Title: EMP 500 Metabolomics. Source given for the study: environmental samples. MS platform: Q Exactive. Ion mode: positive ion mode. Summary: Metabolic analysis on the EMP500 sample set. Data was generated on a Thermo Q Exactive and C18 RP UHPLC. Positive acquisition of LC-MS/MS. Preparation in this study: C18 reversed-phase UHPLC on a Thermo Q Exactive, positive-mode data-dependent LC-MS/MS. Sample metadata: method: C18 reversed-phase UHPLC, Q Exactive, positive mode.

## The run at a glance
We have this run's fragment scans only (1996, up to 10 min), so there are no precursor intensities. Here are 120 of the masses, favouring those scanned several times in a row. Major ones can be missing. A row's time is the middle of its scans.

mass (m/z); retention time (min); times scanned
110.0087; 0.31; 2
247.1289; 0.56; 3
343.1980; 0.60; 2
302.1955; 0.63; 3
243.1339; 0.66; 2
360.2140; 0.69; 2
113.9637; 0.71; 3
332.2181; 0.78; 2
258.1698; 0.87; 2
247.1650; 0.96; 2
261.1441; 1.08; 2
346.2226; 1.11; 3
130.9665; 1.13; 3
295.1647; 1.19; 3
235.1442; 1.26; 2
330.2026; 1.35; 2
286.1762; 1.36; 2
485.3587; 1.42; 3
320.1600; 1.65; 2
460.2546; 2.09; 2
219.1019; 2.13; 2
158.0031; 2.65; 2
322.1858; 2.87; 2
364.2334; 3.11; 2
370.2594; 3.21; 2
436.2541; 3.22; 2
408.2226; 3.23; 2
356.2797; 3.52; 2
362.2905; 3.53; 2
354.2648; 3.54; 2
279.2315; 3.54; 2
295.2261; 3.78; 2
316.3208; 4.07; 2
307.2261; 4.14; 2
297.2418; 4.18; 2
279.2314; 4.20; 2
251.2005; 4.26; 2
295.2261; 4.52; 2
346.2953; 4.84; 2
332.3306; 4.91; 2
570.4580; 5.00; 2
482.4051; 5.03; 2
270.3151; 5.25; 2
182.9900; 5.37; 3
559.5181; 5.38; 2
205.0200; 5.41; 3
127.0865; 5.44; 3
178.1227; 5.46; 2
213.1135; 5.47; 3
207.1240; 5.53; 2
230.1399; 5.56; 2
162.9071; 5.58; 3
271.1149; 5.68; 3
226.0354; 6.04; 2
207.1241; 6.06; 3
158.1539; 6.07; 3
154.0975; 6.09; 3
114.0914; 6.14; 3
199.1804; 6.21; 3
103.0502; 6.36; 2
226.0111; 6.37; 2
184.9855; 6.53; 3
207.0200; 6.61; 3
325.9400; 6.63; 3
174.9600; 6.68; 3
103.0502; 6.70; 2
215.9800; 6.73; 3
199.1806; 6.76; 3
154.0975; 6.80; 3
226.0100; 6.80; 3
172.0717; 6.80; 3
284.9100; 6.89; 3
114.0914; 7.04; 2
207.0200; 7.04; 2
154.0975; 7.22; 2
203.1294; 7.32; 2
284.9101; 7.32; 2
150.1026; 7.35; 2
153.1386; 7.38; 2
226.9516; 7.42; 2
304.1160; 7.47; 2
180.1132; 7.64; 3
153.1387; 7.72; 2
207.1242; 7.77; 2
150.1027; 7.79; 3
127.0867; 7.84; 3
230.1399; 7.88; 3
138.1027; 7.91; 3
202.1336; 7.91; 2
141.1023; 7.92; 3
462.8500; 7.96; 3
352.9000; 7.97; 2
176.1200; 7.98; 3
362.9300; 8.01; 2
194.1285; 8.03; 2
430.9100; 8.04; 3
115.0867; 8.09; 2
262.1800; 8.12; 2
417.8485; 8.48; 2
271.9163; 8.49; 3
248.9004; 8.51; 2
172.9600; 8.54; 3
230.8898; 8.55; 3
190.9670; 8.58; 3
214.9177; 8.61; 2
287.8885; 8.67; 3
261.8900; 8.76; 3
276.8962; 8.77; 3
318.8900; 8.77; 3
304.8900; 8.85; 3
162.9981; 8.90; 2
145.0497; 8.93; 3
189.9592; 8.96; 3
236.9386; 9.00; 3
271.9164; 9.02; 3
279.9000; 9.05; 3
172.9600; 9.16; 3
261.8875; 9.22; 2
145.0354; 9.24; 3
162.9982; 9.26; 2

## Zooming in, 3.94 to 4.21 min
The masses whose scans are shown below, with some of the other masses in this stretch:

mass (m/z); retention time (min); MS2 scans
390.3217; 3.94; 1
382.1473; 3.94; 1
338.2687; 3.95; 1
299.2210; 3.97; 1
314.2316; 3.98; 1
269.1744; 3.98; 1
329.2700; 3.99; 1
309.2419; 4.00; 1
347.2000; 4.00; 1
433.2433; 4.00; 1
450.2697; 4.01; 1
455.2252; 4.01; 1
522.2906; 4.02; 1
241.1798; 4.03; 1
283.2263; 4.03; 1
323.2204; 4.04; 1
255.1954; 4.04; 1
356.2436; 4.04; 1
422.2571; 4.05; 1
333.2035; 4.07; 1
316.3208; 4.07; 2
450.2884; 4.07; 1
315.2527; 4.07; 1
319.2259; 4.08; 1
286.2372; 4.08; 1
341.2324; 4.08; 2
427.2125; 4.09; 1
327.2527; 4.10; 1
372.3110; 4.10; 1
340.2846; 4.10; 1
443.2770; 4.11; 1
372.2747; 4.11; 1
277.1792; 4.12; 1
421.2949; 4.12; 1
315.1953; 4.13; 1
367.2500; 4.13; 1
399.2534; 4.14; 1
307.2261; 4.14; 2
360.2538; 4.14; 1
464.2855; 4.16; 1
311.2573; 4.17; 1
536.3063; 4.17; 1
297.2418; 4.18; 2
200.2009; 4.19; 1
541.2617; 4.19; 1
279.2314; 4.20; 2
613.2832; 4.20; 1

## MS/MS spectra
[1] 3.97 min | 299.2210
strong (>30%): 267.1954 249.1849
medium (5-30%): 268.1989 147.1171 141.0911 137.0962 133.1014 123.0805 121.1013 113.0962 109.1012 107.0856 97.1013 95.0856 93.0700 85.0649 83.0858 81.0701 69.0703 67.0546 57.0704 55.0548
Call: C17H31O4+; most likely C17H30O4 as [M+H]+. No structure assigned.
Fragment ions: 55.0548: C4H7+ | 57.0704: C4H9+ | 67.0546: C5H7+ | 69.0703: C5H9+ | 81.0701: C6H9+ | 83.0858: C6H11+ | 85.0649: C5H9O+ | 93.0700: C7H9+ | 95.0856: C7H11+ | 97.1013: C7H13+ | 107.0856: C8H11+ | 109.1012: C8H13+ | 113.0962: C7H13O+ | 121.1013: C9H13+ | 123.0805: C8H11O+ | 133.1014: C10H13+ | 137.0962: C9H13O+ | 141.0911: C8H13O2+ | 147.1171: C11H15+ | 249.1849: C16H25O2+ | 267.1954: C16H27O3+

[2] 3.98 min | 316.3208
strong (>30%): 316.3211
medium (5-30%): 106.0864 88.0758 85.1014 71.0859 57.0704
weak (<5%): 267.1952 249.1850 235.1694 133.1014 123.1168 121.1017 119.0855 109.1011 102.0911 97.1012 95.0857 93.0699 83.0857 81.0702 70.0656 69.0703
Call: Composition C19H42NO2+; not identified further. Likely class: Fatty Acyls.
Fragment ions: 57.0704: C4H9+ | 69.0703: C5H9+ | 71.0859: C5H11+ | 81.0702: C6H9+ | 83.0857: C6H11+ | 85.1014: C6H13+ | 93.0699: C7H9+ | 95.0857: C7H11+ | 97.1012: C7H13+ | 109.1011: C8H13+ | 121.1017: C9H13+ | 123.1168: C9H15+ | 316.3211: precursor

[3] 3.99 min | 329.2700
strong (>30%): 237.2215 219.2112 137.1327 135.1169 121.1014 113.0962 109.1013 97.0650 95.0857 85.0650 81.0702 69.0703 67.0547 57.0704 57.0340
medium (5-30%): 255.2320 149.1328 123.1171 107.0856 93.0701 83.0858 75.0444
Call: C19H37O4+; most likely C19H36O4 as [M+H]+. No structure assigned.
Fragment ions: 57.0340: C3H5O+ | 57.0704: C4H9+ | 67.0547: C5H7+ | 69.0703: C5H9+ | 75.0444: C3H7O2+ | 81.0702: C6H9+ | 83.0858: C6H11+ | 85.0650: C5H9O+ | 93.0701: C7H9+ | 95.0857: C7H11+ | 97.0650: C6H9O+ | 107.0856: C8H11+ | 109.1013: C8H13+ | 113.0962: C7H13O+ | 121.1014: C9H13+ | 123.1171: C9H15+ | 135.1169: C10H15+ | 137.1327: C10H17+ | 149.1328: C11H17+ | 219.2112: C16H27+ | 237.2215: C16H29O+ | 255.2320: C16H31O2+

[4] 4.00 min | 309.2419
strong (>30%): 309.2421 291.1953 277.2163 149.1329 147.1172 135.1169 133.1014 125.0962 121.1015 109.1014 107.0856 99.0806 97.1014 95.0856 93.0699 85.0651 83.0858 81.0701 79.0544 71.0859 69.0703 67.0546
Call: A weak lead: FA 18:3;O methyl ester, C19H32O3, [M+H]+.
Fragment ions: 67.0546: C5H7+ | 69.0703: C5H9+ | 71.0859: C5H11+ | 79.0544: C6H7+ | 81.0701: C6H9+ | 83.0858: C6H11+ | 85.0651: C5H9O+ | 93.0699: C7H9+ | 95.0856: C7H11+ | 97.1014: C7H13+ | 99.0806: C6H11O+ | 107.0856: C8H11+ | 109.1014: C8H13+ | 121.1015: C9H13+ | 125.0962: C8H13O+ | 133.1014: C10H13+ | 135.1169: C10H15+ | 147.1172: C11H15+ | 149.1329: C11H17+ | 277.2163: C18H29O2+ | 309.2421: precursor

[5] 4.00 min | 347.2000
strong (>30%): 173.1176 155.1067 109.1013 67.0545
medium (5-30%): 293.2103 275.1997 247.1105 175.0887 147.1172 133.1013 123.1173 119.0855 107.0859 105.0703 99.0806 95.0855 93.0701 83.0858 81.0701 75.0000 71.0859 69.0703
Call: Appears at about the same time as scan 4, and the two masses fit one molecule, C19H32O3, as [M+H]+ there and [M+K]+ here. Without that clue: Low-mass fragments fit 147.1172 C11H15+, 133.1013 C10H13+, 123.1173 C9H15+, 119.0855 C9H11+, 109.1013 C8H13+, 107.0859 C8H11+, 105.0703 C8H9+, 95.0855 C7H11+, 93.0701 C7H9+, 83.0858 C6H11+, 81.0701 C6H9+, 71.0859 C5H11+, 69.0703 C5H9+, 67.0545 C5H7+.

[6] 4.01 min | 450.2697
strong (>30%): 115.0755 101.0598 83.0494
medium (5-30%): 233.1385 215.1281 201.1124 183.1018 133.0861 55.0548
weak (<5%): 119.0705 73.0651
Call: C21H40NO9+; most likely C21H36O9 as [M+NH4]+. No structure assigned. Likely class: Carboxylic acids and derivatives.
Fragment ions: 55.0548: C4H7+ | 83.0494: C5H7O+ | 101.0598: C5H9O2+ | 115.0755: C6H11O2+ | 133.0861: C6H13O3+ | 183.1018: C10H15O3+ | 201.1124: C10H17O4+ | 215.1281: C11H19O4+ | 233.1385: C11H21O5+

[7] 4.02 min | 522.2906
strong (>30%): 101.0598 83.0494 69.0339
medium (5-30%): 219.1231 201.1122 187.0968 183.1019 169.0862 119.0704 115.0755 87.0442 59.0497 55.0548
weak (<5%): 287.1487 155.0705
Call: C24H44NO11+; most likely C24H40O11 as [M+NH4]+. No structure assigned. Likely class: Carboxylic acids and derivatives.
Fragment ions: 55.0548: C4H7+ | 59.0497: C3H7O+ | 69.0339: C4H5O+ | 83.0494: C5H7O+ | 87.0442: C4H7O2+ | 101.0598: C5H9O2+ | 115.0755: C6H11O2+ | 119.0704: C5H11O3+ | 155.0705: C8H11O3+ | 169.0862: C9H13O3+ | 183.1019: C10H15O3+ | 187.0968: C9H15O4+ | 201.1122: C10H17O4+ | 219.1231: C10H19O5+

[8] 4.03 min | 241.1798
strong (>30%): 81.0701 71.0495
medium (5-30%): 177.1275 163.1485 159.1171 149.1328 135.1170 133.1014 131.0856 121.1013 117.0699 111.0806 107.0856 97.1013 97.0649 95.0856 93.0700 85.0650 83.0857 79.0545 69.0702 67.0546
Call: C14H25O3+; most likely C14H24O3 as [M+H]+. No structure assigned.
Candidates for C14H24O3 [M+H]+, with the chance of each: methyl 12-methoxydodeca-9,11-dienoate, COC=CC=CCCCCCCCC(=O)OC 0.17 | none of these 0.83
Fragment ions: 67.0546: C5H7+ | 69.0702: C5H9+ | 71.0495: C4H7O+ | 79.0545: C6H7+ | 81.0701: C6H9+ | 83.0857: C6H11+ | 85.0650: C5H9O+ | 93.0700: C7H9+ | 95.0856: C7H11+ | 97.0649: C6H9O+ | 97.1013: C7H13+ | 107.0856: C8H11+ | 111.0806: C7H11O+ | 117.0699: C9H9+ | 121.1013: C9H13+ | 131.0856: C10H11+ | 135.1170: C10H15+ | 149.1328: C11H17+ | 159.1171: C12H15+ | 163.1485: C12H19+ | 177.1275: C12H17O+

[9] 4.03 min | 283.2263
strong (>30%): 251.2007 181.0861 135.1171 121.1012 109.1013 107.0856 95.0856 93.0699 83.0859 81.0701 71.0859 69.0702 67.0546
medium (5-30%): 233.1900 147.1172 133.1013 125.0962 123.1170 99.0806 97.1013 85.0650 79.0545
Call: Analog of FA 18:3;O; mass difference -12.0000, -C. (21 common, 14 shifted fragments) Likely C17H30O3, observed as [M+H]+. The formula is firmer than the structure.
Fragment ions: 67.0546: C5H7+ | 69.0702: C5H9+ | 71.0859: C5H11+ | 79.0545: C6H7+ | 81.0701: C6H9+ | 83.0859: C6H11+ | 85.0650: C5H9O+ | 93.0699: C7H9+ | 95.0856: C7H11+ | 97.1013: C7H13+ | 99.0806: C6H11O+ | 107.0856: C8H11+ | 109.1013: C8H13+ | 121.1012: C9H13+ | 123.1170: C9H15+ | 125.0962: C8H13O+ | 133.1013: C10H13+ | 135.1171: C10H15+ | 147.1172: C11H15+

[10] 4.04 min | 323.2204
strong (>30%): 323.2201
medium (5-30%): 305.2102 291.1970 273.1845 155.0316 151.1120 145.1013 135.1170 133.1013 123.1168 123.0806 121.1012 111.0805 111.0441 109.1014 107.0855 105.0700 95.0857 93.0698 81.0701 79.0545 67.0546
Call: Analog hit: FA 18:3;O2 | [M+H-H2O]+ | delta +30.0106 | +CH2O. 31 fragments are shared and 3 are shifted. That gives C19H31O4+. The link is tentative.
Fragment ions: 67.0546: C5H7+ | 79.0545: C6H7+ | 81.0701: C6H9+ | 93.0698: C7H9+ | 95.0857: C7H11+ | 105.0700: C8H9+ | 107.0855: C8H11+ | 109.1014: C8H13+ | 111.0441: C6H7O2+ | 111.0805: C7H11O+ | 121.1012: C9H13+ | 123.0806: C8H11O+ | 123.1168: C9H15+ | 133.1013: C10H13+ | 135.1170: C10H15+ | 145.1013: C11H13+ | 151.1120: C10H15O+ | 305.2102: C19H29O3+ | 323.2201: precursor

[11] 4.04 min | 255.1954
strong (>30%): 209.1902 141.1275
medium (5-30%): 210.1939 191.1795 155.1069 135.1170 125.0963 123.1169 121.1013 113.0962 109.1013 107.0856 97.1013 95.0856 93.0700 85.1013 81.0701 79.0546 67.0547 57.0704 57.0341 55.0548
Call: C15H27O3+; most likely C15H26O3 as [M+H]+. No structure assigned.
Fragment ions: 55.0548: C4H7+ | 57.0341: C3H5O+ | 57.0704: C4H9+ | 67.0547: C5H7+ | 79.0546: C6H7+ | 81.0701: C6H9+ | 85.1013: C6H13+ | 93.0700: C7H9+ | 95.0856: C7H11+ | 97.1013: C7H13+ | 107.0856: C8H11+ | 109.1013: C8H13+ | 113.0962: C7H13O+ | 121.1013: C9H13+ | 123.1169: C9H15+ | 125.0963: C8H13O+ | 135.1170: C10H15+ | 141.1275: C9H17O+ | 155.1069: C9H15O2+ | 191.1795: C14H23+ | 209.1902: C14H25O+

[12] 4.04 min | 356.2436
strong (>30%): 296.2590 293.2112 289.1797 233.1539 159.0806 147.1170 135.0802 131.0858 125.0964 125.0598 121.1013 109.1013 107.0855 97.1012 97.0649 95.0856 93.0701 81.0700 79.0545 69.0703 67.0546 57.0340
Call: Composition C19H34NO5+; not identified further.
Fragment ions: 57.0340: C3H5O+ | 67.0546: C5H7+ | 69.0703: C5H9+ | 79.0545: C6H7+ | 81.0700: C6H9+ | 93.0701: C7H9+ | 95.0856: C7H11+ | 97.0649: C6H9O+ | 97.1012: C7H13+ | 107.0855: C8H11+ | 109.1013: C8H13+ | 121.1013: C9H13+ | 125.0598: C7H9O2+ | 125.0964: C8H13O+ | 131.0858: C10H11+ | 135.0802: C9H11O+ | 147.1170: C11H15+ | 159.0806: C11H11O+ | 289.1797: C18H25O3+ | 293.2112: C18H29O3+

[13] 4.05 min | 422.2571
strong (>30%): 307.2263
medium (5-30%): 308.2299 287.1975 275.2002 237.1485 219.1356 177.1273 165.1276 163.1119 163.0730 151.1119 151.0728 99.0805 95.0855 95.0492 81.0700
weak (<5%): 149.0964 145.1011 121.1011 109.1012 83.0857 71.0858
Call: Low-mass fragments fit 95.0855 C7H11+, 81.0700 C6H9+.

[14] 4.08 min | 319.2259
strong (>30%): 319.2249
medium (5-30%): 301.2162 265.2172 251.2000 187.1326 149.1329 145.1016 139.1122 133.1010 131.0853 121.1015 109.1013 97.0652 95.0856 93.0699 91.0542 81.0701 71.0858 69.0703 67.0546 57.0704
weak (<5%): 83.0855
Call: Composition C20H31O3+; not identified further.
Fragment ions: 57.0704: C4H9+ | 67.0546: C5H7+ | 69.0703: C5H9+ | 71.0858: C5H11+ | 81.0701: C6H9+ | 83.0855: C6H11+ | 91.0542: C7H7+ | 93.0699: C7H9+ | 95.0856: C7H11+ | 97.0652: C6H9O+ | 109.1013: C8H13+ | 121.1015: C9H13+ | 131.0853: C10H11+ | 133.1010: C10H13+ | 139.1122: C9H15O+ | 145.1016: C11H13+ | 149.1329: C11H17+ | 187.1326: C10H19O3+ | 251.2000: C16H27O2+ | 265.2172: C17H29O2+ | 301.2162: C20H29O2+ | 319.2249: precursor

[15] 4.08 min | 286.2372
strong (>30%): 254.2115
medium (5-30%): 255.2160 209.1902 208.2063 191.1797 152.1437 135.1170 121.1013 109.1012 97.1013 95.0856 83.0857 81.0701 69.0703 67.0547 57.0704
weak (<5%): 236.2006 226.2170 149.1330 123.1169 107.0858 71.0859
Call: C16H32NO3+; most likely C16H31NO3 as [M+H]+. No structure assigned.
Fragment ions: 57.0704: C4H9+ | 67.0547: C5H7+ | 69.0703: C5H9+ | 81.0701: C6H9+ | 83.0857: C6H11+ | 95.0856: C7H11+ | 97.1013: C7H13+ | 107.0858: C8H11+ | 109.1012: C8H13+ | 121.1013: C9H13+ | 123.1169: C9H15+ | 135.1170: C10H15+ | 149.1330: C11H17+ | 152.1437: C10H18N+ | 191.1797: C14H23+ | 208.2063: C14H26N+ | 209.1902: C14H25O+ | 226.2170: C14H28NO+ | 254.2115: C15H28NO2+

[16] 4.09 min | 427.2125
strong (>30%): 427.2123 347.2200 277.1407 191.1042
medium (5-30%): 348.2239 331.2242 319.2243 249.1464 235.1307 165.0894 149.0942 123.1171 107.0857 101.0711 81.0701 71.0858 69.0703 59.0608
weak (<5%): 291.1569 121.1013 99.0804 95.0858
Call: Low-mass fragments fit 123.1171 C9H15+, 121.1013 C9H13+, 107.0857 C8H11+, 101.0711 C4H9N2O+, 95.0858 C7H11+, 81.0701 C6H9+, 71.0858 C5H11+, 69.0703 C5H9+, 59.0608 C2H7N2+.

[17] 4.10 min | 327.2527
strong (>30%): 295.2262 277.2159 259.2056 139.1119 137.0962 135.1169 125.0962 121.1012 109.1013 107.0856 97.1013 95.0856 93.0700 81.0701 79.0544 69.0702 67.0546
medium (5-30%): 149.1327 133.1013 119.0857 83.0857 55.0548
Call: Composition C19H35O4+; not identified further. Likely class: Fatty Acyls.
Fragment ions: 55.0548: C4H7+ | 67.0546: C5H7+ | 69.0702: C5H9+ | 79.0544: C6H7+ | 81.0701: C6H9+ | 83.0857: C6H11+ | 93.0700: C7H9+ | 95.0856: C7H11+ | 97.1013: C7H13+ | 107.0856: C8H11+ | 109.1013: C8H13+ | 119.0857: C9H11+ | 121.1012: C9H13+ | 125.0962: C8H13O+ | 133.1013: C10H13+ | 135.1169: C10H15+ | 137.0962: C9H13O+ | 139.1119: C9H15O+ | 149.1327: C11H17+ | 259.2056: C18H27O+ | 277.2159: C18H29O2+ | 295.2262: C18H31O3+

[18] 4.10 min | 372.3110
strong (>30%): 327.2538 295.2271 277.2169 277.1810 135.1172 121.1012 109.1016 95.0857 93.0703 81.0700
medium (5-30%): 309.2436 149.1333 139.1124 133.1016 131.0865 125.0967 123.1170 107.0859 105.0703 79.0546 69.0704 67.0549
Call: Composition C21H42NO4+; not identified further.
Fragment ions: 67.0549: C5H7+ | 69.0704: C5H9+ | 79.0546: C6H7+ | 81.0700: C6H9+ | 93.0703: C7H9+ | 95.0857: C7H11+ | 105.0703: C8H9+ | 107.0859: C8H11+ | 109.1016: C8H13+ | 121.1012: C9H13+ | 123.1170: C9H15+ | 125.0967: C8H13O+ | 131.0865: C10H11+ | 133.1016: C10H13+ | 135.1172: C10H15+ | 139.1124: C9H15O+ | 149.1333: C11H17+ | 277.2169: C18H29O2+ | 295.2271: C18H31O3+ | 309.2436: C19H33O3+ | 327.2538: C19H35O4+

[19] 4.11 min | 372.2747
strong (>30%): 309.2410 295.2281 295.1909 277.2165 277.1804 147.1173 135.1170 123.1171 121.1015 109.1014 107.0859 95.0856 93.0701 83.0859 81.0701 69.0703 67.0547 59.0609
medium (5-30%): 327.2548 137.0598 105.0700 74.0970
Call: Composition C20H38NO5+; not identified further.
Fragment ions: 67.0547: C5H7+ | 69.0703: C5H9+ | 81.0701: C6H9+ | 83.0859: C6H11+ | 93.0701: C7H9+ | 95.0856: C7H11+ | 105.0700: C8H9+ | 107.0859: C8H11+ | 109.1014: C8H13+ | 121.1015: C9H13+ | 123.1171: C9H15+ | 135.1170: C10H15+ | 137.0598: C8H9O2+ | 147.1173: C11H15+ | 277.1804: C17H25O3+ | 277.2165: C18H29O2+ | 295.1909: C17H27O4+ | 295.2281: C18H31O3+ | 309.2410: C19H33O3+ | 327.2548: C19H35O4+

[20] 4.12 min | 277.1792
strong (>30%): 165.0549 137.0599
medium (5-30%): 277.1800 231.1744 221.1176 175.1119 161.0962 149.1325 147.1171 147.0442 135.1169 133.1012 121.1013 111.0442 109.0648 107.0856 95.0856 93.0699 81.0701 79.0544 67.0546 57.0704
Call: Elutes with scan 11, and the two masses fit one molecule, C15H26O3, as [M+H]+ there and [M+Na]+ here. From this scan alone: Composition C17H25O3+; not identified further.
Fragment ions: 57.0704: C4H9+ | 67.0546: C5H7+ | 79.0544: C6H7+ | 81.0701: C6H9+ | 93.0699: C7H9+ | 95.0856: C7H11+ | 107.0856: C8H11+ | 109.0648: C7H9O+ | 111.0442: C6H7O2+ | 121.1013: C9H13+ | 133.1012: C10H13+ | 135.1169: C10H15+ | 137.0599: C8H9O2+ | 147.0442: C9H7O2+ | 147.1171: C11H15+ | 149.1325: C11H17+ | 161.0962: C11H13O+ | 165.0549: C9H9O3+ | 175.1119: C12H15O+ | 221.1176: C13H17O3+ | 231.1744: C16H23O+ | 277.1800: precursor

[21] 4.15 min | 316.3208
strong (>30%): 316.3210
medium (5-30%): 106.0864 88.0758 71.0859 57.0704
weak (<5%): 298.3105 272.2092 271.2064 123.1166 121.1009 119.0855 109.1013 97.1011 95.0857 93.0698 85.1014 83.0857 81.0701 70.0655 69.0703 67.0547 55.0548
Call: Composition C19H42NO2+; not identified further.
Fragment ions: 55.0548: C4H7+ | 57.0704: C4H9+ | 67.0547: C5H7+ | 69.0703: C5H9+ | 71.0859: C5H11+ | 81.0701: C6H9+ | 83.0857: C6H11+ | 85.1014: C6H13+ | 93.0698: C7H9+ | 95.0857: C7H11+ | 97.1011: C7H13+ | 109.1013: C8H13+ | 121.1009: C9H13+ | 123.1166: C9H15+ | 298.3105: C19H40NO+ | 316.3210: precursor

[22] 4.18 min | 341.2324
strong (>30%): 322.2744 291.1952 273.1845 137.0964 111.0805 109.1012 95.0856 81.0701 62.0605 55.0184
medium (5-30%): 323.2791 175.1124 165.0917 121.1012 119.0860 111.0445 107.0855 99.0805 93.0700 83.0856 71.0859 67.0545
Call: C19H33O5+; most likely C19H32O5 as [M+H]+. No structure assigned.
Fragment ions: 55.0184: C3H3O+ | 67.0545: C5H7+ | 71.0859: C5H11+ | 81.0701: C6H9+ | 83.0856: C6H11+ | 93.0700: C7H9+ | 95.0856: C7H11+ | 99.0805: C6H11O+ | 107.0855: C8H11+ | 109.1012: C8H13+ | 111.0445: C6H7O2+ | 111.0805: C7H11O+ | 119.0860: C9H11+ | 121.1012: C9H13+ | 137.0964: C9H13O+ | 165.0917: C10H13O2+ | 175.1124: C12H15O+ | 273.1845: C18H25O2+ | 291.1952: C18H27O3+

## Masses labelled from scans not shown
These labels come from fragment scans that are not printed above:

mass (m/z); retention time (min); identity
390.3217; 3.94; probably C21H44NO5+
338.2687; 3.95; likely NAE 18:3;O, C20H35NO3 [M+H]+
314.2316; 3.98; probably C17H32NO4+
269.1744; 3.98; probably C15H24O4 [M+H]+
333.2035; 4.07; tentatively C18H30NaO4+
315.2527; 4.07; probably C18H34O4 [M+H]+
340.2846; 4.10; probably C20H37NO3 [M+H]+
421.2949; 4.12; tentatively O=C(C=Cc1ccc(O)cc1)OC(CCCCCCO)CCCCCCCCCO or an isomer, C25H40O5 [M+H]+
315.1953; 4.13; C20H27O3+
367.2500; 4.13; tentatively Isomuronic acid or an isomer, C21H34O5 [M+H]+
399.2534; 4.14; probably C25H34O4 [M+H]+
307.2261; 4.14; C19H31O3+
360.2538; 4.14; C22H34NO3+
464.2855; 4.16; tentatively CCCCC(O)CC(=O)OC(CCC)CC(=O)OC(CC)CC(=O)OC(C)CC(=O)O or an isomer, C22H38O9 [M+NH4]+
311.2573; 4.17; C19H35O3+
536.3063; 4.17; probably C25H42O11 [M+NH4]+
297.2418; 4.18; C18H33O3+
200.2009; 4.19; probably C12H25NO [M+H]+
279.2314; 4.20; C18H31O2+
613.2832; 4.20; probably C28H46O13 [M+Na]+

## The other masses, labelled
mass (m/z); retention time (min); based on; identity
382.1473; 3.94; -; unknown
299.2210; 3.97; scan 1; probably C17H30O4 [M+H]+
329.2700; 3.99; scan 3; probably C19H36O4 [M+H]+
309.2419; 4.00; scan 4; tentatively FA 18:3;O methyl ester, C19H32O3 [M+H]+
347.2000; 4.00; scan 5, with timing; probably [M+K]+ of the molecule that gives 309.2419 (tentatively FA 18:3;O methyl ester)
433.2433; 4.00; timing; probably [M+H]+ of the molecule that gives 450.2697 (C21H36O9)
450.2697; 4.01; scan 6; probably C21H36O9 [M+NH4]+
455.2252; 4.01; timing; probably [M+Na]+ of the molecule that gives 450.2697 (C21H36O9)
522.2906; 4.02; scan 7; probably C24H40O11 [M+NH4]+
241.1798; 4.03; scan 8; probably C14H24O3 [M+H]+
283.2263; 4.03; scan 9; probably C17H30O3 [M+H]+
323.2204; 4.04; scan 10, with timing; probably [M+H-H2O]+ of the molecule that gives 341.2324 (C19H32O5)
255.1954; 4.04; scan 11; probably C15H26O3 [M+H]+
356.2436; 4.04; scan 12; C19H34NO5+
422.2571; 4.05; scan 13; unknown
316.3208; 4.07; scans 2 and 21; C19H42NO2+
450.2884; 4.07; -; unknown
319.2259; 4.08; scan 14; C20H31O3+
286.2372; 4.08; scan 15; probably C16H31NO3 [M+H]+
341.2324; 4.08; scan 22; probably C19H32O5 [M+H]+
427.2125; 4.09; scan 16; unknown
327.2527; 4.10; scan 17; C19H35O4+
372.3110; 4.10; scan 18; C21H42NO4+
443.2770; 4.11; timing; probably [M+Na]+ of the molecule that gives 421.2949 (tentatively O=C(C=Cc1ccc(O)cc1)OC(CCCCCCO)CCCCCCCCCO or an isomer)
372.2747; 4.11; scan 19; C20H38NO5+
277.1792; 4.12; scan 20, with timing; C17H25O3+, though it may just be [M+Na]+ of the molecule that gives 255.1954 (C15H26O3)
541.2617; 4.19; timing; probably [M+Na]+ of the molecule that gives 536.3063 (C25H42O11)

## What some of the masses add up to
- At 4.00 min, 2 masses probably come from one molecule, tentatively FA 18:3;O methyl ester (C19H32O3): 309.2419 [M+H]+ and 347.2000 [M+K]+.
- At 4.01 min, 3 masses probably come from one molecule, C21H36O9: 450.2697 [M+NH4]+, 433.2433 [M+H]+ and 455.2252 [M+Na]+.
- At 4.08 min, 2 masses probably come from one molecule, C19H32O5: 341.2324 [M+H]+ and 323.2204 [M+H-H2O]+.
- At 4.12 min, 2 masses probably come from one molecule, tentatively O=C(C=Cc1ccc(O)cc1)OC(CCCCCCO)CCCCCCCCCO or an isomer (C25H40O5): 421.2949 [M+H]+ and 443.2770 [M+Na]+.
- At 4.17 min, 2 masses probably come from one molecule, C25H42O11: 536.3063 [M+NH4]+ and 541.2617 [M+Na]+.